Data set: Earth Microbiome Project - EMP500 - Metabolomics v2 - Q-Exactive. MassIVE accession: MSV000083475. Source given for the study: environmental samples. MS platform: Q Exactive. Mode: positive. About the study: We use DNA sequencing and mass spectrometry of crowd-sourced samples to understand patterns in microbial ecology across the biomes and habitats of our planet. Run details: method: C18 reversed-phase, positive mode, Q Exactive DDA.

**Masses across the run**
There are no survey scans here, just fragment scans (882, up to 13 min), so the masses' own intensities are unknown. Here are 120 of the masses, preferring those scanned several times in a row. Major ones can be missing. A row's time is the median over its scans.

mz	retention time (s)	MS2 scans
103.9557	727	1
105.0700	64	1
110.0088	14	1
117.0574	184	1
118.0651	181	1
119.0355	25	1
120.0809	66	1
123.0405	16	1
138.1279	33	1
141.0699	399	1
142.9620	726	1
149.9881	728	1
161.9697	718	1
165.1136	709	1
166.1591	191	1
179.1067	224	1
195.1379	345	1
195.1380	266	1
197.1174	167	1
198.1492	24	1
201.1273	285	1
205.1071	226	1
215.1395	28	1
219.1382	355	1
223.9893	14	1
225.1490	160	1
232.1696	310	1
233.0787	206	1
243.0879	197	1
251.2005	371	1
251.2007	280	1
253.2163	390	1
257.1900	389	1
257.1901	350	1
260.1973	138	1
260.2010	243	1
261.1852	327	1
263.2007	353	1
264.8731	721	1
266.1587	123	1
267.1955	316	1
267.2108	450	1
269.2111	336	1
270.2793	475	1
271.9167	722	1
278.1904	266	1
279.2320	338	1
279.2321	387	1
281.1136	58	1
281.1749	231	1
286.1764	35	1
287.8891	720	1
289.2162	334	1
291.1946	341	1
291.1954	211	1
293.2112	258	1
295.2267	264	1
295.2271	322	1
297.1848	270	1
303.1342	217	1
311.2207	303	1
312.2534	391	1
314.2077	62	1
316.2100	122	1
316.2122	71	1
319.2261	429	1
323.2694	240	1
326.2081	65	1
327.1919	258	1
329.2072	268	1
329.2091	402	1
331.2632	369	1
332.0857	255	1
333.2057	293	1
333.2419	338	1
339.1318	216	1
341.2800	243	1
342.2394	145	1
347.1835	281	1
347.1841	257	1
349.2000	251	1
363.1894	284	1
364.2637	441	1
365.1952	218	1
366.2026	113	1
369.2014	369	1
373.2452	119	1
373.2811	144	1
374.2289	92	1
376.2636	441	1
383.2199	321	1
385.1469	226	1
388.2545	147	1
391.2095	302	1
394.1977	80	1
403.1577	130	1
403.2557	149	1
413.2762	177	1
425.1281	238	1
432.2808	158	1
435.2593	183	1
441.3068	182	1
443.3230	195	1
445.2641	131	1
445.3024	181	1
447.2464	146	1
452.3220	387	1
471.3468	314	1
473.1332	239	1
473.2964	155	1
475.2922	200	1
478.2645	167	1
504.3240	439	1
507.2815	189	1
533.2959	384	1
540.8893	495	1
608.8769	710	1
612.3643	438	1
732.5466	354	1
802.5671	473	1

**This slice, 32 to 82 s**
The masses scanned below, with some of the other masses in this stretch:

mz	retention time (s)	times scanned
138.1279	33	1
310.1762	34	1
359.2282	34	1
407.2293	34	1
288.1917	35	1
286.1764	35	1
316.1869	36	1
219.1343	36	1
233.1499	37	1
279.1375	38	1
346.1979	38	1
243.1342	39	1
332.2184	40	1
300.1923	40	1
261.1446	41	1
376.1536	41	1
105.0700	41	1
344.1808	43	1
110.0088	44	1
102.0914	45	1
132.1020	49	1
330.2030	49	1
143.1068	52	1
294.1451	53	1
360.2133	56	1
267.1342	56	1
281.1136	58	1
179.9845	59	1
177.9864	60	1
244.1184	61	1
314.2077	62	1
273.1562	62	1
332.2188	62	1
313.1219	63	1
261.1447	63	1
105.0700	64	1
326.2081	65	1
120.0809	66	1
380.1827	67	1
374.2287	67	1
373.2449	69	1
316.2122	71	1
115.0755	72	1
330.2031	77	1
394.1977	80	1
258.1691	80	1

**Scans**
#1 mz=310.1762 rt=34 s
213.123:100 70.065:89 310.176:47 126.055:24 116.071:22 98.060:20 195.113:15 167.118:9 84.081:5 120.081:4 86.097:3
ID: Composition C15H24N3O4+; not identified further. Class: Polypeptides.
Peaks: m/z 70.065 C4H8N+; m/z 84.081 C5H10N+; m/z 98.060 C5H8NO+; m/z 116.071 C5H10NO2+; m/z 126.055 C6H8NO2+; m/z 167.118 C9H15N2O+; m/z 195.113 C10H15N2O2+; m/z 213.123 C10H17N2O3+ loss of C5H7NO; m/z 310.176 C15H24N3O4+ precursor

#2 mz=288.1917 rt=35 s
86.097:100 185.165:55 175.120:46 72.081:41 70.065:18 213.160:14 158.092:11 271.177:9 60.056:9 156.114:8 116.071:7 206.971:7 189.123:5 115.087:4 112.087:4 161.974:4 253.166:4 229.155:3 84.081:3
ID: Tentatively Ile-Val-Gly, CCC(C)C(N)C(=O)NC(C(=O)NCC(=O)O)C(C)C or a related isomer (C13H25N3O4, [M+H]+). Class: Polypeptides.
Peaks: m/z 70.065 C4H8N+; m/z 72.081 C4H10N+; m/z 86.097 C5H12N+; m/z 112.087 C5H10N3+; m/z 115.087 C5H11N2O+; m/z 116.071 C5H10NO2+; m/z 156.114 C7H14N3O+; m/z 158.092 C6H12N3O2+; m/z 185.165 C10H21N2O+; m/z 189.123 C8H17N2O3+ loss of C5H9NO; m/z 213.160 C11H21N2O2+ loss of C2H5NO2
Chance of each structure for C13H25N3O4 [M+H]+: 0.43 Ile-Val-Gly, CCC(C)C(N)C(=O)NC(C(=O)NCC(=O)O)C(C)C; 0.04 Val-Ile-Gly, CCC(C)C(NC(=O)C(N)C(C)C)C(=O)NCC(=O)O; 0.53 none of these

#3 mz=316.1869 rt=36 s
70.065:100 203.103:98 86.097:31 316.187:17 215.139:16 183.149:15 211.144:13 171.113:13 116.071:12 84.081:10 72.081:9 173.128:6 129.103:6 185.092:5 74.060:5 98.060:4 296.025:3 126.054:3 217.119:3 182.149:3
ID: Tentatively Ile-Pro-Ser, CCC(C)C(N)C(=O)N1CCCC1C(=O)NC(CO)C(=O)O or a related isomer (C14H25N3O5, [M+H]+). Class: Polypeptides.
Peaks: m/z 70.065 C4H8N+; m/z 72.081 C4H10N+; m/z 74.060 C3H8NO+; m/z 84.081 C5H10N+; m/z 86.097 C5H12N+; m/z 116.071 C5H10NO2+; m/z 129.103 C6H13N2O+; m/z 171.113 C8H15N2O2+; m/z 173.128 C8H17N2O2+; m/z 183.149 C10H19N2O+; m/z 185.092 C8H13N2O3+; m/z 203.103 C8H15N2O4+; m/z 211.144 C11H19N2O2+; m/z 215.139 C10H19N2O3+; m/z 316.187 C14H26N3O5+ precursor

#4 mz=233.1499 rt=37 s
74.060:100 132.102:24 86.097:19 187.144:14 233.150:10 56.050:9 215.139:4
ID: Ion C10H21N2O4+, likely [M+H]+ of C10H20N2O4; structure open. Class: Carboxylic acids and derivatives.
Peaks: m/z 56.050 C3H6N+; m/z 74.060 C3H8NO+; m/z 86.097 C5H12N+; m/z 132.102 C6H14NO2+; m/z 187.144 C9H19N2O2+ loss of CH2O2; m/z 215.139 C10H19N2O3+ loss of H2O; m/z 233.150 C10H21N2O4+ precursor

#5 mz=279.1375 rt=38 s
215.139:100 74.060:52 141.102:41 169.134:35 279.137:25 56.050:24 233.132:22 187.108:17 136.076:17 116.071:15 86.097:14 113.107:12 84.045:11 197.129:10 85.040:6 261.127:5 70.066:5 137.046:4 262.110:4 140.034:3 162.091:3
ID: Ion C11H23N2O4S+, likely [M+H]+ of C11H22N2O4S; structure open. Class: Carboxylic acids and derivatives.
Peaks: m/z 56.050 C3H6N+; m/z 70.066 C4H8N+; m/z 74.060 C3H8NO+; m/z 84.045 C4H6NO+; m/z 85.040 C3H5N2O+; m/z 86.097 C5H12N+; m/z 113.107 C6H13N2+; m/z 116.071 C5H10NO2+; m/z 136.076 C8H10NO+; m/z 141.102 C7H13N2O+; m/z 169.134 C9H17N2O+; m/z 187.108 C8H15N2O3+ loss of C3H8OS; m/z 197.129 C10H17N2O2+; m/z 215.139 C10H19N2O3+ loss of CH4OS; m/z 233.132 C10H21N2O2S+ loss of CH2O2; m/z 261.127 C11H21N2O3S+ loss of H2O; m/z 279.137 C11H23N2O4S+ precursor

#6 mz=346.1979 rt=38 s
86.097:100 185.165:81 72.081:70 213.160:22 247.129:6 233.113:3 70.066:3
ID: Tentatively Leu-Asp-Val, CC(C)CC(N)C(=O)NC(CC(=O)O)C(=O)NC(C(=O)O)C(C)C or a related isomer (C15H27N3O6, [M+H]+). Class: Polypeptides.
Peaks: m/z 72.081 C4H10N+; m/z 86.097 C5H12N+; m/z 185.165 C10H21N2O+; m/z 213.160 C11H21N2O2+; m/z 247.129 C10H19N2O5+ loss of C5H9NO

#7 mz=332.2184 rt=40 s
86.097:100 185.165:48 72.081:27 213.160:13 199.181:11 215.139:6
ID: Ion C15H30N3O5+, likely [M+H]+ of C15H29N3O5; structure open. Class: Polypeptides.
Peaks: m/z 72.081 C4H10N+; m/z 86.097 C5H12N+; m/z 185.165 C10H21N2O+; m/z 199.181 C11H23N2O+; m/z 213.160 C11H21N2O2+; m/z 215.139 C10H19N2O3+
Chance of each structure for C15H29N3O5 [M+H]+: 0.09 Ile-Ile-Ser, CCC(C)C(N)C(=O)NC(C(=O)NC(CO)C(=O)O)C(C)CC; 0.08 Ile-Leu-Ser, CCC(C)C(N)C(=O)NC(CC(C)C)C(=O)NC(CO)C(=O)O; 0.07 Leu-Ile-Ser, CCC(C)C(NC(=O)C(N)CC(C)C)C(=O)NC(CO)C(=O)O; 0.05 Leu-Leu-Ser, CC(C)CC(N)C(=O)NC(CC(C)C)C(=O)NC(CO)C(=O)O; 0.71 none of these

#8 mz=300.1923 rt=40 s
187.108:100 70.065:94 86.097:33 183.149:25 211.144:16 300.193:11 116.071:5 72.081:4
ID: Ion C14H26N3O4+, likely [M+H]+ of C14H25N3O4; structure open. Class: Carboxylic acids and derivatives.
Peaks: m/z 70.065 C4H8N+; m/z 86.097 C5H12N+; m/z 116.071 C5H10NO2+; m/z 183.149 C10H19N2O+; m/z 187.108 C8H15N2O3+; m/z 211.144 C11H19N2O2+ loss of C3H7NO2; m/z 300.193 C14H26N3O4+ precursor
Chance of each structure for C14H25N3O4 [M+H]+: 0.16 Ile-Pro-Ala, CCC(C)C(N)C(=O)N1CCCC1C(=O)NC(C)C(=O)O; 0.11 Leu-Pro-Ala, CC(C)CC(N)C(=O)N1CCCC1C(=O)NC(C)C(=O)O; 0.73 none of these

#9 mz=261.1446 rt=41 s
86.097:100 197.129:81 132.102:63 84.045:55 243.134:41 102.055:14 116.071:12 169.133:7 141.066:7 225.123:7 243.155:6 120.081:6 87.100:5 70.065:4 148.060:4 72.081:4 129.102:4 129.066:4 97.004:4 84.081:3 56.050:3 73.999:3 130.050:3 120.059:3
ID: Ion C11H21N2O5+, likely [M+H]+ of C11H20N2O5; structure open. Class: Carboxylic acids and derivatives.
Peaks: m/z 70.065 C4H8N+; m/z 72.081 C4H10N+; m/z 84.045 C4H6NO+; m/z 86.097 C5H12N+; m/z 102.055 C4H8NO2+; m/z 116.071 C5H10NO2+; m/z 120.081 C8H10N+; m/z 129.102 C6H13N2O+; m/z 132.102 C6H14NO2+; m/z 141.066 C6H9N2O2+; m/z 148.060 C5H10NO4+; m/z 169.133 C9H17N2O+ loss of C2H4O4; m/z 197.129 C10H17N2O2+ loss of CH2O2 + H2O; m/z 225.123 C11H17N2O3+ loss of 2 H2O; m/z 243.134 C11H19N2O4+ loss of H2O
Chance of each structure for C11H20N2O5 [M+H]+: 0.43 glutamylisoleucine, CCC(C)C(NC(=O)C(N)CCC(=O)O)C(=O)O; 0.03 Glu-Leu, CC(C)CC(NC(=O)C(N)CCC(=O)O)C(=O)O; 0.03 gamma-Glu-Ile, CCC(C)C(NC(=O)CCC(N)C(=O)O)C(=O)O; 0.51 none of these

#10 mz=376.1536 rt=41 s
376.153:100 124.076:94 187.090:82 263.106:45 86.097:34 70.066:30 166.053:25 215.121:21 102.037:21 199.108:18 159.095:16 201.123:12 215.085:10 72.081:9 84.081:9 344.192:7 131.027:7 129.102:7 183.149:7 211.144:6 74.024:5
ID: Low-mass fragments fit 129.102 C6H13N2O+, 124.076 C7H10NO+, 86.097 C5H12N+, 84.081 C5H10N+, 74.024 C2H4NO2+, 72.081 C4H10N+, 70.066 C4H8N+. Possible markers: 86.097 (leucine or isoleucine immonium), 70.066 (proline immonium). Ranked ion formulas (unconfirmed): C15H26N3O6S+ 0.48. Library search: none.

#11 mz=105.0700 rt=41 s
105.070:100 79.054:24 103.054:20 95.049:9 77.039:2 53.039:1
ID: Composition C8H9+; not identified further.

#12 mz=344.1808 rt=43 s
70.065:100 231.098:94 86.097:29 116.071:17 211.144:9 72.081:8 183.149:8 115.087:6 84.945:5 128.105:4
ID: Ion C15H26N3O6+, likely [M+H]+ of C15H25N3O6; structure open.
Peaks: m/z 70.065 C4H8N+; m/z 72.081 C4H10N+; m/z 86.097 C5H12N+; m/z 115.087 C5H11N2O+; m/z 116.071 C5H10NO2+; m/z 183.149 C10H19N2O+; m/z 211.144 C11H19N2O2+; m/z 231.098 C9H15N2O5+
Chance of each structure for C15H25N3O6 [M+H]+: 0.28 Leu-Pro-Asp, CC(C)CC(N)C(=O)N1CCCC1C(=O)NC(CC(=O)O)C(=O)O; 0.09 Ile-Pro-Asp, CCC(C)C(N)C(=O)N1CCCC1C(=O)NC(CC(=O)O)C(=O)O; 0.63 none of these

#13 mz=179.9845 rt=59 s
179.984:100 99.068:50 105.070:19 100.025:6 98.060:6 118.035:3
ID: No confident formula. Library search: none.

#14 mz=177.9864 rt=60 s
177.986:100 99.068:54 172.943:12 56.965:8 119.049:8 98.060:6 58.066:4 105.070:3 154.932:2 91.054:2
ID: No confident formula. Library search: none.

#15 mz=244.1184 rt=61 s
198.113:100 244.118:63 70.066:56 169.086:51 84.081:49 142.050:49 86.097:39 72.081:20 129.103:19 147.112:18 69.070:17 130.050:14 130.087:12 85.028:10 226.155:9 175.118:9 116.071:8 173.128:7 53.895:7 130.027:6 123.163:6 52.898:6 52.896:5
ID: Ion C11H18NO5+, likely [M+H]+ of C11H17NO5; structure open. Class: Carboxylic acids and derivatives.
Peaks: m/z 69.070 C5H9+; m/z 70.066 C4H8N+; m/z 72.081 C4H10N+; m/z 84.081 C5H10N+; m/z 85.028 C4H5O2+; m/z 86.097 C5H12N+; m/z 116.071 C5H10NO2+; m/z 130.050 C5H8NO3+; m/z 130.087 C6H12NO2+; m/z 142.050 C6H8NO3+; m/z 169.086 C9H13O3+ loss of C2H5NO2; m/z 198.113 C10H16NO3+ loss of CH2O2; m/z 244.118 C11H18NO5+ precursor

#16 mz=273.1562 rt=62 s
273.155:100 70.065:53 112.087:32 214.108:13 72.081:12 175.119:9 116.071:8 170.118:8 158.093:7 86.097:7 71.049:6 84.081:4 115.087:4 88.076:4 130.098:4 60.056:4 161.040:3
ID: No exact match. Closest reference: Arg-C5:0, CCCCC(=O)NC(CCCNC(=N)N)C(=O)O ([M+H]+ 259.1765), shifted by +13.9793 (+O -H2). That gives C11H20N4O4 ([M+H]+). Treat the relationship as a lead only.
Peaks: m/z 70.065 C4H8N+; m/z 71.049 C4H7O+; m/z 72.081 C4H10N+; m/z 84.081 C5H10N+; m/z 88.076 C4H10NO+; m/z 112.087 C5H10N3+; m/z 115.087 C5H11N2O+; m/z 116.071 C5H10NO2+; m/z 130.098 C5H12N3O+; m/z 158.093 C6H12N3O2+; m/z 170.118 C9H16NO2+; m/z 175.119 C6H15N4O2+ loss of C5H6O2; m/z 214.108 C10H16NO4+ loss of CH5N3; m/z 273.155 C11H21N4O4+ precursor

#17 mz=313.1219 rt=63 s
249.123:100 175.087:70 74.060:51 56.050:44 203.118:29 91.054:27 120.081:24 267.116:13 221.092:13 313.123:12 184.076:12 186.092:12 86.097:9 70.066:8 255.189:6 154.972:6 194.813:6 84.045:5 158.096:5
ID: Ion C14H21N2O4S+, likely [M+H]+ of C14H20N2O4S; structure open. Class: Carboxylic acids and derivatives.
Peaks: m/z 56.050 C3H6N+; m/z 70.066 C4H8N+; m/z 74.060 C3H8NO+; m/z 84.045 C4H6NO+; m/z 86.097 C5H12N+; m/z 91.054 C7H7+; m/z 120.081 C8H10N+; m/z 158.096 C11H12N+; m/z 175.087 C10H11N2O+; m/z 184.076 C12H10NO+; m/z 186.092 C12H12NO+; m/z 203.118 C12H15N2O+; m/z 221.092 C11H13N2O3+ loss of C3H8OS; m/z 249.123 C13H17N2O3+ loss of CH4OS; m/z 267.116 C13H19N2O2S+ loss of CH2O2; m/z 313.123 C14H21N2O4S+ precursor
Chance of each structure for C14H20N2O4S [M+H]+: 0.22 CS(=O)CCC(N)C(=O)NC(Cc1ccccc1)C(=O)O (in silico); 0.78 none of these

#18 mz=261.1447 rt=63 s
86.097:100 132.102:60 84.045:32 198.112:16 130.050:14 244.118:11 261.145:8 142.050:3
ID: gamma-Glutamylleucine, C11H20N2O5, [M+H]+, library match (level 2). SMILES CC(C)CC(NC(=O)CCC(N)C(=O)O)C(=O)O Stereochemistry is not determined. (Organic acids and derivatives / Carboxylic acids and derivatives).
Peaks: m/z 84.045 C4H6NO+; m/z 86.097 C5H12N+; m/z 130.050 C5H8NO3+; m/z 132.102 C6H14NO2+; m/z 142.050 C6H8NO3+; m/z 198.112 C10H16NO3+ loss of CH5NO2; m/z 244.118 C11H18NO5+ loss of NH3; m/z 261.145 C11H21N2O5+ precursor

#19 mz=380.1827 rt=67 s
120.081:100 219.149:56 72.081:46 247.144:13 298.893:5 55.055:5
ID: Tentatively Val-Phe-Asp, CC(C)C(N)C(=O)NC(Cc1ccccc1)C(=O)NC(CC(=O)O)C(=O)O or a related isomer (C18H25N3O6, [M+H]+). Class: Polypeptides.
Peaks: m/z 55.055 C4H7+; m/z 72.081 C4H10N+; m/z 120.081 C8H10N+; m/z 219.149 C13H19N2O+; m/z 247.144 C14H19N2O2+

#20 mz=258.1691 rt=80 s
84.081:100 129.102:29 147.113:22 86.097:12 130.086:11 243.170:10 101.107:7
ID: Low-mass fragments fit 130.086 C6H12NO2+, 101.107 C5H13N2+, 86.097 C5H12N+, 84.081 C5H10N+. Possible markers: 84.081 (lysine or pipecolate immonium). No confident formula. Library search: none.

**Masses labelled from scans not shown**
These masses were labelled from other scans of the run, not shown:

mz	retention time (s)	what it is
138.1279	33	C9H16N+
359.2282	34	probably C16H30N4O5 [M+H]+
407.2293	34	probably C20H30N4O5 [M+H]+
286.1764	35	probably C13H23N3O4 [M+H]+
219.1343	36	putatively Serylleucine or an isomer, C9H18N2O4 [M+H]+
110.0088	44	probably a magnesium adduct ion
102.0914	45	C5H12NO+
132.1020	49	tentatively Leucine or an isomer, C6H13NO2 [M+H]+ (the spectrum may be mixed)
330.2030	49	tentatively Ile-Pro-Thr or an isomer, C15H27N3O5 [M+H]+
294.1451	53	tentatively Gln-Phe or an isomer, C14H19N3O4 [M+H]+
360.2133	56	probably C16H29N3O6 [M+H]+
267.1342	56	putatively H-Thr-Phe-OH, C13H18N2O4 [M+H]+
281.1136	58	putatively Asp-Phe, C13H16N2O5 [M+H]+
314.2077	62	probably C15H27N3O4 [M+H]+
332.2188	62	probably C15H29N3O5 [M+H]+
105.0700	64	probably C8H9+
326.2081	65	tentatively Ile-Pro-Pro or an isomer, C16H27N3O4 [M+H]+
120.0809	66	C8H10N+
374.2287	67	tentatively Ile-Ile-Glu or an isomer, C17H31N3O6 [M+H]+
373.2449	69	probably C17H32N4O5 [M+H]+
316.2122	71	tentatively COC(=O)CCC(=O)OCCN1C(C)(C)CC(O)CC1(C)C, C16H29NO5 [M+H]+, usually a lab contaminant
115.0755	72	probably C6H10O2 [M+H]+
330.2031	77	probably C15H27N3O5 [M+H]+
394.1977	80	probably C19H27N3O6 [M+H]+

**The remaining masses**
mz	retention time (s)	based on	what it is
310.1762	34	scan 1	C15H24N3O4+
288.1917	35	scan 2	tentatively Ile-Val-Gly or an isomer, C13H25N3O4 [M+H]+
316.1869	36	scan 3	tentatively Ile-Pro-Ser or an isomer, C14H25N3O5 [M+H]+
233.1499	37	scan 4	probably C10H20N2O4 [M+H]+
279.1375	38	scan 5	probably C11H22N2O4S [M+H]+
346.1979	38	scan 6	tentatively Leu-Asp-Val or an isomer, C15H27N3O6 [M+H]+
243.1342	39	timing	probably [M+H-H2O]+ of the molecule that gives 261.1446 (C11H20N2O5)
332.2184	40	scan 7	probably C15H29N3O5 [M+H]+
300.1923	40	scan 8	probably C14H25N3O4 [M+H]+
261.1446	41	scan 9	probably C11H20N2O5 [M+H]+
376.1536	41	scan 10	not assigned
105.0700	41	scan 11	probably C8H9+
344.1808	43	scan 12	probably C15H25N3O6 [M+H]+
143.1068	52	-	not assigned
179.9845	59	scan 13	not assigned
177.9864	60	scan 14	not assigned
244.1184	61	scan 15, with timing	probably [M+H-NH3]+ of the molecule that gives 261.1447 (putatively gamma-Glutamylleucine or an isomer)
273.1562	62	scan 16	probably C11H20N4O4 [M+H]+
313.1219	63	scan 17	probably C14H20N2O4S [M+H]+
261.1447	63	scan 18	putatively gamma-Glutamylleucine or an isomer, C11H20N2O5 [M+H]+
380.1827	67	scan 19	tentatively Val-Phe-Asp or an isomer, C18H25N3O6 [M+H]+
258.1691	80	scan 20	not assigned

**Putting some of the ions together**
- At 41 s, 2 masses probably come from one molecule, C11H20N2O5: 261.1446 [M+H]+ and 243.1342 [M+H-H2O]+.
- At 63 s, 2 masses probably come from one molecule, putatively gamma-Glutamylleucine or an isomer (C11H20N2O5): 261.1447 [M+H]+ and 244.1184 [M+H-NH3]+.